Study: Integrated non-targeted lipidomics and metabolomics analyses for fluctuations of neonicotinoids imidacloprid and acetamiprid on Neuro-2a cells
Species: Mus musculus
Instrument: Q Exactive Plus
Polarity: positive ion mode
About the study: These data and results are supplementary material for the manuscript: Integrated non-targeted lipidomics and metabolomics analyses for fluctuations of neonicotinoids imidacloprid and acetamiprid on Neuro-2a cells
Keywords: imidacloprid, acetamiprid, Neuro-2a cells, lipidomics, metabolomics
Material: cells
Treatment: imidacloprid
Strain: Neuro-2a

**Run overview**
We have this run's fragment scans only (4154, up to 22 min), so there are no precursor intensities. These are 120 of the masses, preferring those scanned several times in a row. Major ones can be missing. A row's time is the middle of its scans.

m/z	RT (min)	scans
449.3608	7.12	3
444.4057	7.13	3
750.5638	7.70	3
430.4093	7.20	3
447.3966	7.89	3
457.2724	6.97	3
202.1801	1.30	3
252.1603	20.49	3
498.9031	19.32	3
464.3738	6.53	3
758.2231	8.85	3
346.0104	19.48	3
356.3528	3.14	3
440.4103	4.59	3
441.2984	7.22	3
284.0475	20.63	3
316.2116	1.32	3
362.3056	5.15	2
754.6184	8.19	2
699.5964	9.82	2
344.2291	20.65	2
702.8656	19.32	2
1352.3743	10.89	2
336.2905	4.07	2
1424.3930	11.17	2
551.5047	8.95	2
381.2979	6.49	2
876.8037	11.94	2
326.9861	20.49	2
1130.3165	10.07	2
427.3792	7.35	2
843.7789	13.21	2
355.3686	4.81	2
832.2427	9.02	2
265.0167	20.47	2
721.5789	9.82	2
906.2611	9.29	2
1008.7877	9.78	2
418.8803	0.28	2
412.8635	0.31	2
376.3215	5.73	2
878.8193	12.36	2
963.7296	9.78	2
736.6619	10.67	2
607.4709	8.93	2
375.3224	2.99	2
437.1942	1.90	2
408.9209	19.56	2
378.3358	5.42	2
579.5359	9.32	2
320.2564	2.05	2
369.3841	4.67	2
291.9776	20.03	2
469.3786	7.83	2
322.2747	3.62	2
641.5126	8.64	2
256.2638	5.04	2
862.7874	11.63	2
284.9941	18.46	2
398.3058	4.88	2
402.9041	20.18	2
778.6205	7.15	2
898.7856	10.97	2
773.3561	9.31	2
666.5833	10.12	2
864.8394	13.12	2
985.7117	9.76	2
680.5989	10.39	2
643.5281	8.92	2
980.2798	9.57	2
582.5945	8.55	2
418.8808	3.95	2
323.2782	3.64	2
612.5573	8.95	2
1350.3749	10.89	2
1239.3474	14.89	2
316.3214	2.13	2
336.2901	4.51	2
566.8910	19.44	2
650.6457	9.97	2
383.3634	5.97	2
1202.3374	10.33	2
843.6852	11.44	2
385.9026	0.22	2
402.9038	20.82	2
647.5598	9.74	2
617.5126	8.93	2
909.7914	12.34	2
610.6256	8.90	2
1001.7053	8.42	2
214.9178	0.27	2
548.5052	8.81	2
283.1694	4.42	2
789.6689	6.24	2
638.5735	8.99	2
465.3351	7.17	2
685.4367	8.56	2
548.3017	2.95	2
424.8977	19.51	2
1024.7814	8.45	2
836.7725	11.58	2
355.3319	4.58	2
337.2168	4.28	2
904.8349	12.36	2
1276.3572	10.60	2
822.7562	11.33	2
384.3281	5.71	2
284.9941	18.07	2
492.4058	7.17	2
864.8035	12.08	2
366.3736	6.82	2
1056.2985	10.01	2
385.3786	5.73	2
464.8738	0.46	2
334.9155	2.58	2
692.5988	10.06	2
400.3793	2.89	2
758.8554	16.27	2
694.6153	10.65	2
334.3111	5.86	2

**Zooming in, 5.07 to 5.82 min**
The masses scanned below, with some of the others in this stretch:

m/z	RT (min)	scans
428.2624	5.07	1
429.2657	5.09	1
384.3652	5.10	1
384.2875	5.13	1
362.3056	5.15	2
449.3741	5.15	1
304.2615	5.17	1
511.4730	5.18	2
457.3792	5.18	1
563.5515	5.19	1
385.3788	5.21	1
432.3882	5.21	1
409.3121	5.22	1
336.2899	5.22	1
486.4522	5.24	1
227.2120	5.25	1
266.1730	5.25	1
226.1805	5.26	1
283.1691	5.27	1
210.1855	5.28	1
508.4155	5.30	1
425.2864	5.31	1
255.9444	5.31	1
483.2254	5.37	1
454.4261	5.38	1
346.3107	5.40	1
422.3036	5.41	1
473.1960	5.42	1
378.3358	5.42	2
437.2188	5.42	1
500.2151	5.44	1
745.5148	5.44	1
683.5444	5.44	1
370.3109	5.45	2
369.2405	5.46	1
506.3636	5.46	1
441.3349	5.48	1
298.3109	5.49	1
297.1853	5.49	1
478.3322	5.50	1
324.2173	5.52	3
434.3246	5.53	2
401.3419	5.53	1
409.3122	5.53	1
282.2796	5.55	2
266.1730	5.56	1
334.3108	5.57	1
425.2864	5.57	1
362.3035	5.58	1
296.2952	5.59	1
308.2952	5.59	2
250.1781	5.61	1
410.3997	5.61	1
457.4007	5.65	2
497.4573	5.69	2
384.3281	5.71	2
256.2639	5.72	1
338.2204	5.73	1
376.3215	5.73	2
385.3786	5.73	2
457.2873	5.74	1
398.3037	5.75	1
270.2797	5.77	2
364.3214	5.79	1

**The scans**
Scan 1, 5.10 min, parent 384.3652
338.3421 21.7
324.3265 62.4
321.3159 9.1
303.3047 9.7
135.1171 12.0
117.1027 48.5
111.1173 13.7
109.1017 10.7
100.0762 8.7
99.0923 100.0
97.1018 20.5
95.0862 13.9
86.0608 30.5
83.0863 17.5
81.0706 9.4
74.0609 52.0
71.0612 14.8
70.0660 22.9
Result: Fragments with one fitting formula: 135.1171 C10H15+, 117.1027 C5H13N2O+, 111.1173 C8H15+, 109.1017 C8H13+, 100.0762 C5H10NO+, 99.0923 C5H11N2+, 97.1018 C7H13+, 95.0862 C7H11+, 86.0608 C4H8NO+, 83.0863 C6H11+, 81.0706 C6H9+, 74.0609 C3H8NO+, 71.0612 C3H7N2+, 70.0660 C4H8N+. Commonly read as 70.0660 (proline immonium), though other structures fit. No formula scored well. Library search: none.

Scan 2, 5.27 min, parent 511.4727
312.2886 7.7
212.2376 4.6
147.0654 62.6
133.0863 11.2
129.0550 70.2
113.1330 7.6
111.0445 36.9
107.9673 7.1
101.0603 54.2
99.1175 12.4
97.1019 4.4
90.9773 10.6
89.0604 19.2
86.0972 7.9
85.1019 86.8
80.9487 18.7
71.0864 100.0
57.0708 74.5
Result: Composition C32H63O4+; not identified further. Class: Fatty Acyls. A better scan would help confirm this.
Peak assignments:
- 147.0654 = C6H11O4+
- 129.0550 = C6H9O3+
- 113.1330 = C8H17+
- 111.0445 = C6H7O2+
- 101.0603 = C5H9O2+
- 99.1175 = C7H15+
- 97.1019 = C7H13+
- 85.1019 = C6H13+
- 71.0864 = C5H11+
- 57.0708 = C4H9+

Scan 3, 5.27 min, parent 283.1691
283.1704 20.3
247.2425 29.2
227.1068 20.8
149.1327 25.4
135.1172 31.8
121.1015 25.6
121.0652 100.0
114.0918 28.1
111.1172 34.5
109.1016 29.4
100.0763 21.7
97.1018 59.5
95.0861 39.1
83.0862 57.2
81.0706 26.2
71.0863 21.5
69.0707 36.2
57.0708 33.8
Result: Composition C19H23O2+; not identified further. A better scan would help confirm this.
Peak assignments:
- 283.1704 = precursor
- 227.1068 = C15H15O2+ (loss of C4H8)
- 149.1327 = C11H17+ (loss of C8H6O2)
- 135.1172 = C10H15+ (loss of C9H8O2)
- 121.1015 = C9H13+ (loss of C10H10O2)
- 121.0652 = C8H9O+ (loss of C11H14O)
- 111.1172 = C8H15+ (loss of C11H8O2)
- 109.1016 = C8H13+ (loss of C11H10O2)
- 97.1018 = C7H13+ (loss of C12H10O2)
- 95.0861 = C7H11+ (loss of C12H12O2)
- 83.0862 = C6H11+
- 81.0706 = C6H9+
- 71.0863 = C5H11+
- 69.0707 = C5H9+
- 57.0708 = C4H9+

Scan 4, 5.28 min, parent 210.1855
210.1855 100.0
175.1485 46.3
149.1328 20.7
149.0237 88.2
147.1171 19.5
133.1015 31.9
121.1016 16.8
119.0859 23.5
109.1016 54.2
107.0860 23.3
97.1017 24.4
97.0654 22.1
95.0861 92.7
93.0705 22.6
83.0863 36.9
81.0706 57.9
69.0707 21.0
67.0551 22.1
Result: Composition C13H24NO+; not identified further.
Peak assignments:
- 210.1855 = precursor
- 175.1485 = C13H19+ (loss of H2O + NH3)
- 149.1328 = C11H17+ (loss of C2H7NO)
- 147.1171 = C11H15+
- 133.1015 = C10H13+
- 121.1016 = C9H13+ (loss of C4H11NO)
- 109.1016 = C8H13+ (loss of C5H11NO)
- 107.0860 = C8H11+ (loss of C5H13NO)
- 97.1017 = C7H13+ (loss of C6H11NO)
- 97.0654 = C6H9O+ (loss of C7H15N)
- 95.0861 = C7H11+ (loss of C6H13NO)
- 93.0705 = C7H9+ (loss of C6H15NO)
- 83.0863 = C6H11+ (loss of C7H13NO)
- 81.0706 = C6H9+ (loss of C7H15NO)
- 69.0707 = C5H9+ (loss of C8H15NO)
- 67.0551 = C5H7+ (loss of C8H17NO)

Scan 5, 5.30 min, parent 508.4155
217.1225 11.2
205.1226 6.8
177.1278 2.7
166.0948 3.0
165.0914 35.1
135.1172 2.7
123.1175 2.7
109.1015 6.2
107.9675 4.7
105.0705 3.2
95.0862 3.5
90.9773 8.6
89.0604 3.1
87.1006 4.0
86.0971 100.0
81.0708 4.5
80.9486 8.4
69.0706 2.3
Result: Ranked ion formulas (unconfirmed): C34H54NO2+, score 0.82. Under C34H54NO2+: assigned ions: 217.1225 C14H17O2+, 205.1226 C13H17O2+, 165.0914 C10H13O2+, 109.1015 C8H13+, 86.0971 C5H12N+, 81.0708 C6H9+. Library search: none.

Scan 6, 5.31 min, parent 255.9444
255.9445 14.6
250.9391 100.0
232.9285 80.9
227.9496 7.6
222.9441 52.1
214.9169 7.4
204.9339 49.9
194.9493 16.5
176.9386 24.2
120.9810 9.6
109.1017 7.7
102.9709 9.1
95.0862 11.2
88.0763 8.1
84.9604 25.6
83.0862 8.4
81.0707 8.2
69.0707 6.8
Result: Likely inorganic or metal-containing ion.

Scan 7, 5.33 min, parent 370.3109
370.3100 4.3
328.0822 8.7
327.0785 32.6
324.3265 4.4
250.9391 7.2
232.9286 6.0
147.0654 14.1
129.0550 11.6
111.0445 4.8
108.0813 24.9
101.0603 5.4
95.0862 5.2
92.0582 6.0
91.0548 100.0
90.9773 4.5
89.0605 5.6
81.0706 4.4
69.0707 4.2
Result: Likely the lipid FA 18:2 amide of benzylamine (C25H39NO, [M+H]+).
Peak assignments:
- 370.3100 = precursor
- 108.0813 = C7H10N+
- 95.0862 = C7H11+
- 91.0548 = C7H7+
- 81.0706 = C6H9+
- 69.0707 = C5H9+

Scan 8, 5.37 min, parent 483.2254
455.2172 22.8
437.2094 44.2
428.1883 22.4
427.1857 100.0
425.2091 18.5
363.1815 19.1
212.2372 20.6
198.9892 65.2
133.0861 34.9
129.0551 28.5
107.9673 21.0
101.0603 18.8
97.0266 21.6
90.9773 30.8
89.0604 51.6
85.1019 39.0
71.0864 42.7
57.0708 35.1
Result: Fragments with one fitting formula: 101.0603 C5H9O2+, 89.0604 C4H9O2+, 85.1019 C6H13+, 71.0864 C5H11+, 57.0708 C4H9+. Commonly read as 89.0604 (polyethylene glycol unit), though other structures fit. No formula scored well. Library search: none.

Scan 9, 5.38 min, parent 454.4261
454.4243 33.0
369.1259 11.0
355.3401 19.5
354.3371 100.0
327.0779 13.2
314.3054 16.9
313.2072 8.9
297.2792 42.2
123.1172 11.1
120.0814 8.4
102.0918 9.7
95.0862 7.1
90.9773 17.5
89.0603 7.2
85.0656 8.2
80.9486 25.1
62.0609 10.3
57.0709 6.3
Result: C28H56NO3+; most likely C28H55NO3 as [M+H]+. No structure assigned.
Possible structures for C28H55NO3 [M+H]+ (probability):
- CCCCCCCCCCCCCCCCC(=O)OCCN1C(C)(C)CC(O)CC1(C)C (in silico): 0.12
- something else: 0.88
Peak assignments:
- 454.4243 = precursor
- 354.3371 = C22H44NO2+ (loss of C6H12O)
- 314.3054 = C19H40NO2+ (loss of C9H16O)
- 297.2792 = C19H37O2+ (loss of C9H19NO)
- 120.0814 = C8H10N+
- 102.0918 = C5H12NO+
- 95.0862 = C7H11+
- 85.0656 = C5H9O+
- 62.0609 = C2H8NO+
- 57.0709 = C4H9+

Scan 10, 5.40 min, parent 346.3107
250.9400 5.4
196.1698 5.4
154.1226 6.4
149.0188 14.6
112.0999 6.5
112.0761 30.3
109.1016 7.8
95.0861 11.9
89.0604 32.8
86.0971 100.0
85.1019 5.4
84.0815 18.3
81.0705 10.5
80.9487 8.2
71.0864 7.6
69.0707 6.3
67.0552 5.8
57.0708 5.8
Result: A weak lead: FA 18:3 amide of piperidine, C23H39NO, [M+H]+.
Peak assignments:
- 196.1698 = C12H22NO+ (loss of C11H18)
- 154.1226 = C9H16NO+ (loss of C14H24)
- 112.0761 = C6H10NO+
- 109.1016 = C8H13+
- 95.0861 = C7H11+
- 86.0971 = C5H12N+
- 85.1019 = C6H13+
- 84.0815 = C5H10N+
- 81.0705 = C6H9+
- 71.0864 = C5H11+
- 69.0707 = C5H9+
- 67.0552 = C5H7+
- 57.0708 = C4H9+

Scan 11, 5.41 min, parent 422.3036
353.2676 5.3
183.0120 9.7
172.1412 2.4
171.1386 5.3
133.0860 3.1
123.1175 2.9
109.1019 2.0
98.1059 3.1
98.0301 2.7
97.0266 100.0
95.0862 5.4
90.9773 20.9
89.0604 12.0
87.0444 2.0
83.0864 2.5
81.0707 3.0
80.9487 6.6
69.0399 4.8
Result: Fragments with one fitting formula: 95.0862 C7H11+, 89.0604 C4H9O2+. No formula scored well. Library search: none.

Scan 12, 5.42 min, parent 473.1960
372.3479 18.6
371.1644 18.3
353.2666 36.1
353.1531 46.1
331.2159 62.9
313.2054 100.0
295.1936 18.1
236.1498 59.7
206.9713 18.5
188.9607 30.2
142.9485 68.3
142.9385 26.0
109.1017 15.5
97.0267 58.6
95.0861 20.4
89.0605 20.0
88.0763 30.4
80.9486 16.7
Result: Fragments with one fitting formula: 109.1017 C8H13+, 95.0861 C7H11+, 89.0605 C4H9O2+, 88.0763 C4H10NO+. Commonly read as 89.0605 (polyethylene glycol unit), though other structures fit. No formula scored well. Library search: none.

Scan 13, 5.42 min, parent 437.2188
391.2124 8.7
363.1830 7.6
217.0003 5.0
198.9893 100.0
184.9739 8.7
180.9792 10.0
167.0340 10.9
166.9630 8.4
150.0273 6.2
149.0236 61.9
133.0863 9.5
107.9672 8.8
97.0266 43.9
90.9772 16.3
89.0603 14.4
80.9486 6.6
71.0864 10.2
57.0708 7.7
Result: Fragments with one fitting formula: 89.0603 C4H9O2+, 71.0864 C5H11+, 57.0708 C4H9+. No formula scored well. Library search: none.

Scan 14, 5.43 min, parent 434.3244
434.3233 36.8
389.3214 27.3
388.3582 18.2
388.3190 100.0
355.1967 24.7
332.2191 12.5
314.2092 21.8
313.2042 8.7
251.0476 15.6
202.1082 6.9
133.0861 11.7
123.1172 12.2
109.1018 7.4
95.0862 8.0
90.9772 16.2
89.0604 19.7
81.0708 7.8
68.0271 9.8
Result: Mass differences fit CH2O2 to 388.3190. Fragments with one fitting formula: 109.1018 C8H13+, 95.0862 C7H11+, 89.0604 C4H9O2+, 81.0708 C6H9+. Commonly read as 89.0604 (polyethylene glycol unit), though other structures fit. No formula scored well. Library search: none.

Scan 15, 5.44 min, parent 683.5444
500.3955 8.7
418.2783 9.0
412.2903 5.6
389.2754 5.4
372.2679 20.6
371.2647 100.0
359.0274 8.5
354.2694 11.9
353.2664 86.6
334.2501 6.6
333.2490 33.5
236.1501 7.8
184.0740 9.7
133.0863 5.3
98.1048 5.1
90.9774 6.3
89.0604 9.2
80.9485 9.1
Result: Composition C38H76NaO8+; not identified further. Much of the strong signal is not assigned to this ion.

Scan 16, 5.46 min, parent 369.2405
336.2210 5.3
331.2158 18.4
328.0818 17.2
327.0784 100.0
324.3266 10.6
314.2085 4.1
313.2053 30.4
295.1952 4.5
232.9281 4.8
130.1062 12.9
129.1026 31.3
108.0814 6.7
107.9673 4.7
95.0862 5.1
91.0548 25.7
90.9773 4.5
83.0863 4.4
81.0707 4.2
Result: Fragments with one fitting formula: 108.0814 C7H10N+, 95.0862 C7H11+, 91.0548 C7H7+. Commonly read as 91.0548 (benzyl or tropylium), though other structures fit. No formula scored well. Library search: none.

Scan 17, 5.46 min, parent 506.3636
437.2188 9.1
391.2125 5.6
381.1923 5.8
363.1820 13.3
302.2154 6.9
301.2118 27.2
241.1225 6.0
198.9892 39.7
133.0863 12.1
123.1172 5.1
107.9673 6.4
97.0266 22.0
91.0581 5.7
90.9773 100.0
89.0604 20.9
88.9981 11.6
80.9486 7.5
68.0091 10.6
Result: Fragments with one fitting formula: 89.0604 C4H9O2+. Commonly read as 89.0604 (polyethylene glycol unit), though other structures fit. No formula scored well. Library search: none.

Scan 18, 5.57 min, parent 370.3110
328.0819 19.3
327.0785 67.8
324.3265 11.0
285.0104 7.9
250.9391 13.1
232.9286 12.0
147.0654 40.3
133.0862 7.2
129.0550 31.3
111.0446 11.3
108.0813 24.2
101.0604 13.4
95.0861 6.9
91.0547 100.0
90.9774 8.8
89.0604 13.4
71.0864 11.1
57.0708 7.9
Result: Likely the lipid FA 18:2 amide of benzylamine (C25H39NO, [M+H]+). Much of the strong signal is not assigned to this ion.

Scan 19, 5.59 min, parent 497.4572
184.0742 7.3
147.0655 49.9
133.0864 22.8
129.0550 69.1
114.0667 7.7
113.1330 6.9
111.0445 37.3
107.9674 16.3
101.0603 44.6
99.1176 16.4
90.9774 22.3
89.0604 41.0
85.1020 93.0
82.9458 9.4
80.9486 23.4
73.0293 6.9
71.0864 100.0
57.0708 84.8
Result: Fragments with one fitting formula: 114.0667 C4H8N3O+, 113.1330 C8H17+, 101.0603 C5H9O2+, 99.1176 C7H15+, 89.0604 C4H9O2+, 85.1020 C6H13+, 73.0293 C3H5O2+, 71.0864 C5H11+, 57.0708 C4H9+. Commonly read as 89.0604 (polyethylene glycol unit), though other structures fit. No formula scored well. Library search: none.

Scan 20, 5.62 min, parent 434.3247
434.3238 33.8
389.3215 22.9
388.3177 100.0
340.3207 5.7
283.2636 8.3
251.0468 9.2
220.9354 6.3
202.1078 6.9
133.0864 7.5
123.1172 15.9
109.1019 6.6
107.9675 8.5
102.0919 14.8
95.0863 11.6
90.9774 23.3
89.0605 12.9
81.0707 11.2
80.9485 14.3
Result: Fragments with one fitting formula: 109.1019 C8H13+, 102.0919 C5H12NO+, 95.0863 C7H11+, 89.0605 C4H9O2+, 81.0707 C6H9+. No formula scored well. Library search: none.

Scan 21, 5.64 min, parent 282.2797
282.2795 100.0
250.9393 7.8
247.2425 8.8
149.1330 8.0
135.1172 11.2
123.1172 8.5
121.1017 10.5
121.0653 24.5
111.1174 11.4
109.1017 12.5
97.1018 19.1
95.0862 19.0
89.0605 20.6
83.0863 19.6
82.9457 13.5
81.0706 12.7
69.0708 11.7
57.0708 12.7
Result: Composition C18H36NO+; not identified further.
Peak assignments:
- 282.2795 = precursor
- 247.2425 = C18H31+ (loss of H2O + NH3)
- 149.1330 = C11H17+
- 135.1172 = C10H15+
- 121.1017 = C9H13+
- 111.1174 = C8H15+ (loss of C10H21NO)
- 109.1017 = C8H13+ (loss of C10H23NO)
- 97.1018 = C7H13+ (loss of C11H23NO)
- 95.0862 = C7H11+ (loss of C11H25NO)
- 83.0863 = C6H11+ (loss of C12H25NO)
- 81.0706 = C6H9+
- 69.0708 = C5H9+
- 57.0708 = C4H9+

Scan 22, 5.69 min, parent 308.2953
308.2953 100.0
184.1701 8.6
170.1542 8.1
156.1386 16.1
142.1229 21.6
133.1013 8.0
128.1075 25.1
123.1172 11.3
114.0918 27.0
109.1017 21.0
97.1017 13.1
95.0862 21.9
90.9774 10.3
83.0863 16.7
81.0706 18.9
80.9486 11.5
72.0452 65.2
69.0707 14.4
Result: A weak lead: FA 18:2 amide of dimethylamine, C20H37NO, [M+H]+.
Peak assignments:
- 308.2953 = precursor
- 184.1701 = C11H22NO+ (loss of C9H16)
- 170.1542 = C10H20NO+ (loss of C10H18)
- 156.1386 = C9H18NO+ (loss of C11H20)
- 142.1229 = C8H16NO+ (loss of C12H22)
- 133.1013 = C10H13+
- 128.1075 = C7H14NO+ (loss of C13H24)
- 114.0918 = C6H12NO+ (loss of C14H26)
- 109.1017 = C8H13+ (loss of C12H25NO)
- 97.1017 = C7H13+
- 95.0862 = C7H11+
- 83.0863 = C6H11+
- 81.0706 = C6H9+
- 72.0452 = C3H6NO+
- 69.0707 = C5H9+

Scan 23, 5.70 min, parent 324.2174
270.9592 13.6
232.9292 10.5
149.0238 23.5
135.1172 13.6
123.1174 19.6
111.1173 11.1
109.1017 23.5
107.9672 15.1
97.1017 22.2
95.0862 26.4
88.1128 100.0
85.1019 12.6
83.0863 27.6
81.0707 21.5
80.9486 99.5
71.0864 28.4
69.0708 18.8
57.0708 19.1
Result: Ion formula probably C18H30NO4+.
Peak assignments:
- 149.0238 = C8H5O3+
- 135.1172 = C10H15+ (loss of C8H15NO4)
- 111.1173 = C8H15+
- 109.1017 = C8H13+
- 97.1017 = C7H13+
- 95.0862 = C7H11+
- 85.1019 = C6H13+
- 83.0863 = C6H11+
- 81.0707 = C6H9+
- 71.0864 = C5H11+
- 69.0708 = C5H9+
- 57.0708 = C4H9+

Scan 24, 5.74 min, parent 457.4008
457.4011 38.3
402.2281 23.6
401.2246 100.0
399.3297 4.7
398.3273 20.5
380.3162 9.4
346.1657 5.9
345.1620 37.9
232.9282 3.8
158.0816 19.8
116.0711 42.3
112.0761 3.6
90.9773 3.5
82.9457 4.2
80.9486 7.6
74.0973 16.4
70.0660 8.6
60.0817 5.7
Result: Ion formula probably C26H53N2O4+. This ion alone may not settle the call. Much of the strong signal is not assigned to this ion.

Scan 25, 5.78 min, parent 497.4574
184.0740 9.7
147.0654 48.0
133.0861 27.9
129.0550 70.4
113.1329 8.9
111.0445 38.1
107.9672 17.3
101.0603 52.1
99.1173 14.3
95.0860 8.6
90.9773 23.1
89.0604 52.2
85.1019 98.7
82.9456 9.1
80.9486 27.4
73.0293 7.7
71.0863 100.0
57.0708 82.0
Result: Fragments with one fitting formula: 113.1329 C8H17+, 101.0603 C5H9O2+, 99.1173 C7H15+, 95.0860 C7H11+, 89.0604 C4H9O2+, 85.1019 C6H13+, 73.0293 C3H5O2+, 71.0863 C5H11+, 57.0708 C4H9+. Commonly read as 89.0604 (polyethylene glycol unit), though other structures fit. No formula scored well. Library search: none.

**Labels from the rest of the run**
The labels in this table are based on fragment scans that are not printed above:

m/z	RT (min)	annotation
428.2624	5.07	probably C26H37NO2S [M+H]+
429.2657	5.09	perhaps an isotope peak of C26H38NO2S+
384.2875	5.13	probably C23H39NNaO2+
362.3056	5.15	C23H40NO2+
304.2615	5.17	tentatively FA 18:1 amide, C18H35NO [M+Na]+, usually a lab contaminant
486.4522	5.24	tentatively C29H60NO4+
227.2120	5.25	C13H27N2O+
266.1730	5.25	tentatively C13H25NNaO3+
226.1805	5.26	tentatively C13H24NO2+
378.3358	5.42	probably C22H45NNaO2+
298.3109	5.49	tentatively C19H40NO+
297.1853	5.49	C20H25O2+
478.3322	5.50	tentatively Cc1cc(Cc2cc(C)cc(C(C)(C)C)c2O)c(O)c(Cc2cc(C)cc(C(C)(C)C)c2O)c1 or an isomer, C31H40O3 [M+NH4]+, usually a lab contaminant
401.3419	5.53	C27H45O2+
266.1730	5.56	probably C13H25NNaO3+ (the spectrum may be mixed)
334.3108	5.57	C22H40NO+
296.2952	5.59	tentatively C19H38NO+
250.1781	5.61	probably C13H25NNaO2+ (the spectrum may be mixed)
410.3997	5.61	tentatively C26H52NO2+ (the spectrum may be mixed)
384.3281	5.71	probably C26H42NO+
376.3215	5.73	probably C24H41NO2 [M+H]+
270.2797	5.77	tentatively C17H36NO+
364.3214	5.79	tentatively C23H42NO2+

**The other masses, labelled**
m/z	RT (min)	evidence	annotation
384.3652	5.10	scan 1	unassigned
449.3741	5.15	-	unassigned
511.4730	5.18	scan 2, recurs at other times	probably C32H63O4+ (perhaps background, or a peak's tail)
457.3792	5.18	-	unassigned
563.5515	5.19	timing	probably [2M+H]+ of the molecule that gives 304.2615 (tentatively FA 18:1 amide), usually a lab contaminant
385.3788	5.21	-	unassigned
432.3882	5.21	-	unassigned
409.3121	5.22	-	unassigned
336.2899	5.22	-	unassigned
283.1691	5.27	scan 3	probably C19H23O2+
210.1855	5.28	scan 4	C13H24NO+
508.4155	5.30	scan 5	unassigned
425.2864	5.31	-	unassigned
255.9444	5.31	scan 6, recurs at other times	probably an inorganic or metal-containing ion (perhaps background, or a peak's tail)
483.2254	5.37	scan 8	unassigned
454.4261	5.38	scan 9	probably C28H55NO3 [M+H]+
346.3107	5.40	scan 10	tentatively FA 18:3 amide of piperidine, C23H39NO [M+H]+
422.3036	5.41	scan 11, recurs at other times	unassigned (perhaps background, or a peak's tail)
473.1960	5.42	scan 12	unassigned
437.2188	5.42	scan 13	unassigned
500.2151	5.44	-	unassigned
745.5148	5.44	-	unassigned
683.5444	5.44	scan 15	probably C38H76NaO8+ (the spectrum may be mixed)
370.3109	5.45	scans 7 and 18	likely FA 18:2 amide of benzylamine, C25H39NO [M+H]+
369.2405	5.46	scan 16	unassigned
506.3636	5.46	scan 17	unassigned
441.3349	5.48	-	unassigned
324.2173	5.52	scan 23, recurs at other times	tentatively C18H30NO4+ (perhaps background, or a peak's tail)
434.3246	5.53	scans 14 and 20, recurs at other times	unassigned (perhaps background, or a peak's tail)
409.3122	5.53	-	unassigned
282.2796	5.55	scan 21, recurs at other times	C18H36NO+ (perhaps background, or a peak's tail)
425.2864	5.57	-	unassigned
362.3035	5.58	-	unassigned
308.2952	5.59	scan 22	tentatively FA 18:2 amide of dimethylamine, C20H37NO [M+H]+
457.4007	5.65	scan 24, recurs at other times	tentatively C26H53N2O4+ (the spectrum may be mixed) (perhaps background, or a peak's tail)
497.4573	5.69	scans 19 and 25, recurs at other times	unassigned (perhaps background, or a peak's tail)
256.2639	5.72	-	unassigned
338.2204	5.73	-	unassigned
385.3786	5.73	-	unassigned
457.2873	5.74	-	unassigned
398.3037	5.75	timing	probably [M+Na]+ of the molecule that gives 376.3215 (C24H41NO2)

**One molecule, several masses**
- At 5.17 min, 2 masses probably come from one molecule, tentatively FA 18:1 amide (C18H35NO), usually a lab contaminant: 304.2615 [M+Na]+ and 563.5515 [2M+H]+.
- At 5.73 min, 2 masses probably come from one molecule, C24H41NO2: 376.3215 [M+H]+ and 398.3037 [M+Na]+.